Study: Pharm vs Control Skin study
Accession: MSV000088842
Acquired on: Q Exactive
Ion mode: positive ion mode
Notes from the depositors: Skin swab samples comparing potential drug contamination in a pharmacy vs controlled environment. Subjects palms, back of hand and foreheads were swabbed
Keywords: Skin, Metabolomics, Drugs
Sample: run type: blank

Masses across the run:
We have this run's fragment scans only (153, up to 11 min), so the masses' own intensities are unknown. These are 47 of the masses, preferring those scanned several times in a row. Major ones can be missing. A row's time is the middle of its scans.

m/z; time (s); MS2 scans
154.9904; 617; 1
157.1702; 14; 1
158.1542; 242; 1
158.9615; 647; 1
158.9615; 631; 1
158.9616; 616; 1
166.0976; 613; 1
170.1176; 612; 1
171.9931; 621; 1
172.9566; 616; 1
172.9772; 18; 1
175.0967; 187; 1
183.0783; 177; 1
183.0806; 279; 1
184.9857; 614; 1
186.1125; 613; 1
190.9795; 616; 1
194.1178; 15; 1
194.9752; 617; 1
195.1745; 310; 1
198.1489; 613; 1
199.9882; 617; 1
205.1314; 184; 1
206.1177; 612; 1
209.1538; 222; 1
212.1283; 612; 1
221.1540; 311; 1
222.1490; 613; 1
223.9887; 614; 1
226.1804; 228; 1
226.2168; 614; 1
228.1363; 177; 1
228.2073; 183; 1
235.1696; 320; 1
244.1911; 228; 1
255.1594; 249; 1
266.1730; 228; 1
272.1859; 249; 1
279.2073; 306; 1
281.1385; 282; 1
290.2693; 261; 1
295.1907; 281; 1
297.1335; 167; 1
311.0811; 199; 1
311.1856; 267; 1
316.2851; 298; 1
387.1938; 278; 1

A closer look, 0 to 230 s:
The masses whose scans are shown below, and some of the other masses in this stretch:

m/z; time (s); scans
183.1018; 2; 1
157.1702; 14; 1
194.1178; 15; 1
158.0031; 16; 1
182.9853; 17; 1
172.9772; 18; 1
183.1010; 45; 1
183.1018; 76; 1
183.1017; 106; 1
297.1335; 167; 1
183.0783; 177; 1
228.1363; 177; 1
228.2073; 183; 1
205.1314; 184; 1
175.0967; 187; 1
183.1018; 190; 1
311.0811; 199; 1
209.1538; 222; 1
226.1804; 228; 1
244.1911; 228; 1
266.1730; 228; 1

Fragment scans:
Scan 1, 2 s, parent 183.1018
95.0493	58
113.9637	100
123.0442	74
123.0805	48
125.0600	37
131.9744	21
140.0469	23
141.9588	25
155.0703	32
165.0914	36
C10H15O3+; most likely C10H14O3 as [M+H]+. No structure assigned.
Assigned peaks: 95.0493 C6H7O+ | 123.0442 C7H7O2+ | 123.0805 C8H11O+ | 125.0600 C7H9O2+ | 140.0469 C7H8O3+• | 155.0703 C8H11O3+ | 165.0914 C10H13O2+

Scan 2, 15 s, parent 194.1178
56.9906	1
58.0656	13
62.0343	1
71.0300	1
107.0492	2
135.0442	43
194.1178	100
[M]+ of C11H16NO2; best candidate, uncertain: (4-carboxyphenyl)methyl-trimethylazanium, C[N+](C)(C)Cc1ccc(C(=O)O)cc1.
Assigned peaks: 58.0656 C3H8N+ | 107.0492 C7H7O+ | 135.0442 C8H7O2+ | 194.1178 C11H16NO2+ (precursor)
Possible structures for C11H16NO2 [M]+ (probability): (4-carboxyphenyl)methyl-trimethylazanium, C[N+](C)(C)Cc1ccc(C(=O)O)cc1 (58%) | (3-carboxyphenyl)methyl-trimethylazanium, C[N+](C)(C)Cc1cccc(C(=O)O)c1 (6%) | not listed (36%)

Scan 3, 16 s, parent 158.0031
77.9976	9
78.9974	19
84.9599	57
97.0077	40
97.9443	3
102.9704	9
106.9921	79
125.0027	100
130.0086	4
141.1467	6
Likely calcium adduct ion: CaC6H4N3+.

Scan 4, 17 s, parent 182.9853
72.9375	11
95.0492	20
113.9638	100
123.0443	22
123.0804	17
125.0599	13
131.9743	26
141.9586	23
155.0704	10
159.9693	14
Likely iron adduct ion: FeC5H7N2O2+.

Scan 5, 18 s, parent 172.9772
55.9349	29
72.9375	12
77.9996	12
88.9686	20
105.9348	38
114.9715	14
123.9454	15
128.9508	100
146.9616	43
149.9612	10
Likely inorganic or metal-containing ion.

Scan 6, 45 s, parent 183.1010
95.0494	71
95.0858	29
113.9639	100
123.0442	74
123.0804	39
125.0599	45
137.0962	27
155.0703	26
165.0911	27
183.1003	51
Losses from the precursor: H2O to 165.0911, C2H4 to 155.0703, CH2O2 to 137.0962, C2H4O2 to 123.0804. By mass alone: 155.0703 C8H11O3+, 137.0962 C9H13O+, 125.0599 C7H9O2+, 123.0804 C8H11O+, 123.0442 C7H7O2+, 95.0858 C7H11+, 95.0494 C6H7O+.

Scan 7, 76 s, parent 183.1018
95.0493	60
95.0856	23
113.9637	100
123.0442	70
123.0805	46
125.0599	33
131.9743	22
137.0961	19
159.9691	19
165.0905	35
C10H15O3+; most likely C10H14O3 as [M+H]+. No structure assigned.
Assigned peaks: 95.0493 C6H7O+ | 95.0856 C7H11+ | 123.0442 C7H7O2+ | 123.0805 C8H11O+ | 125.0599 C7H9O2+ | 137.0961 C9H13O+ | 165.0905 C10H13O2+

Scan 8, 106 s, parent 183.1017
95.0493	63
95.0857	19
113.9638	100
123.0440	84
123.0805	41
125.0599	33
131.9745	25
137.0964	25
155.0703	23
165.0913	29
C10H15O3+; most likely C10H14O3 as [M+H]+. No structure assigned.
Assigned peaks: 95.0493 C6H7O+ | 95.0857 C7H11+ | 123.0440 C7H7O2+ | 123.0805 C8H11O+ | 125.0599 C7H9O2+ | 137.0964 C9H13O+ | 155.0703 C8H11O3+ | 165.0913 C10H13O2+

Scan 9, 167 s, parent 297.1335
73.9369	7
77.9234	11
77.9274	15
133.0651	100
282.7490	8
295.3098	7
Best ion formula, uncertain: C15H21O6+.
Assigned peaks: 133.0651 C9H9O+

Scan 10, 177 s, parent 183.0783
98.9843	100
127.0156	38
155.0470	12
Likely Triethyl phosphate, CCOP(=O)(OCC)OCC or a close isomer (C6H15O4P, [M+H]+). Likely class: Organic phosphoric acids and derivatives.
Assigned peaks: 98.9843 H4O4P+ | 127.0156 C2H8O4P+ | 155.0470 C4H12O4P+
Possible structures for C6H15O4P [M+H]+ (probability): Triethyl phosphate, CCOP(=O)(OCC)OCC (49%) | not listed (51%)

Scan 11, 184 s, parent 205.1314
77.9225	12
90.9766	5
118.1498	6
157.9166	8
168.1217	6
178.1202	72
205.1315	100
Best ion formula, uncertain: C10H18N2NaO+. This scan alone may not settle the call.
Assigned peaks: 178.1202 C9H17NNaO+ | 205.1315 C10H18N2NaO+ (precursor)

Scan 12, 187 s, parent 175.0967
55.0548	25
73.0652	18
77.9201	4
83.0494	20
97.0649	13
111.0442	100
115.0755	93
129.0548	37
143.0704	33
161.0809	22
Likely Dimethyl adipate, COC(=O)CCCCC(=O)OC (C8H14O4, [M+H]+). Likely class: Fatty Acyls.
Assigned peaks: 55.0548 C4H7+ | 73.0652 C4H9O+ | 83.0494 C5H7O+ | 97.0649 C6H9O+ | 111.0442 C6H7O2+ | 115.0755 C6H11O2+ (*CCCCC(=O)OC) | 129.0548 C6H9O3+ | 143.0704 C7H11O3+ | 161.0809 C7H13O4+
Possible structures for C8H14O4 [M+H]+ (probability): Dimethyl adipate, COC(=O)CCCCC(=O)OC (76%) | not listed (24%)

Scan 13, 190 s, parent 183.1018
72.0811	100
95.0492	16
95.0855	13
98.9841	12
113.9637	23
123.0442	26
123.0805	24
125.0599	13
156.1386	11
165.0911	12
The ion is C10H15O3+. Much of the strong signal is not assigned to this ion.

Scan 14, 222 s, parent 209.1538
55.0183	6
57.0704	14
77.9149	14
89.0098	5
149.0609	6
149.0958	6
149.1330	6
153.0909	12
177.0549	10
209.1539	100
Best ion formula, uncertain: C13H21O2+.
Assigned peaks: 55.0183 C3H3O+ | 57.0704 C4H9+ | 149.0958 C10H13O+ | 149.1330 C11H17+ | 153.0909 C9H13O2+ | 209.1539 C13H21O2+ (precursor)

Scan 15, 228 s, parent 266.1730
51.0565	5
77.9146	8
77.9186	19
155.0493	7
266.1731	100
The ion is C13H25NNaO3+. Another ion of the same compound would help confirm this.

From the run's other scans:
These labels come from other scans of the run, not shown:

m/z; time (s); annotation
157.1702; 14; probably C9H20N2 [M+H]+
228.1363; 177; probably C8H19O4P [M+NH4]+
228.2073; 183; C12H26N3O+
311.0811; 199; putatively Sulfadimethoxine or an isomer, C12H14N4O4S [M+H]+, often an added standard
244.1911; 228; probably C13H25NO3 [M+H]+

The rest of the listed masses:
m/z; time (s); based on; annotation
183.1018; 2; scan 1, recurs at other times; probably C10H14O3 [M+H]+ (perhaps background, or a peak's tail)
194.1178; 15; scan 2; tentatively (4-carboxyphenyl)methyl-trimethylazanium, C11H16NO2 [M]+, usually a lab contaminant
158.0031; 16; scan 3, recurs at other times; probably a calcium adduct ion (perhaps background, or a peak's tail)
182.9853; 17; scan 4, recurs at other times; probably an iron adduct ion (perhaps background, or a peak's tail)
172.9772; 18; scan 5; probably an inorganic or metal-containing ion
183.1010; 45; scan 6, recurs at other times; unknown (perhaps background, or a peak's tail)
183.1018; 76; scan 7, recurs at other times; probably C10H14O3 [M+H]+ (perhaps background, or a peak's tail)
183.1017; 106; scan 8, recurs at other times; probably C10H14O3 [M+H]+ (perhaps background, or a peak's tail)
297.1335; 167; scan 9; tentatively C15H21O6+
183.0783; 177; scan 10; likely Triethyl phosphate or an isomer, C6H15O4P [M+H]+, usually a lab contaminant
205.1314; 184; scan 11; tentatively C10H18N2NaO+
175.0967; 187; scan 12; likely Dimethyl adipate, C8H14O4 [M+H]+, usually a lab contaminant
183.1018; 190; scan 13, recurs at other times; probably C10H15O3+ (the spectrum may be mixed) (perhaps background, or a peak's tail)
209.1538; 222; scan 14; tentatively C13H21O2+
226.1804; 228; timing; probably [M+H-H2O]+ of the molecule that gives 244.1911 (C13H25NO3)
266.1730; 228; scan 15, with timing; probably [M+Na]+ of the molecule that gives 244.1911 (C13H25NO3)

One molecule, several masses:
- At 228 s, 3 masses probably come from one molecule, C13H25NO3: 244.1911 [M+H]+, 266.1730 [M+Na]+ and 226.1804 [M+H-H2O]+.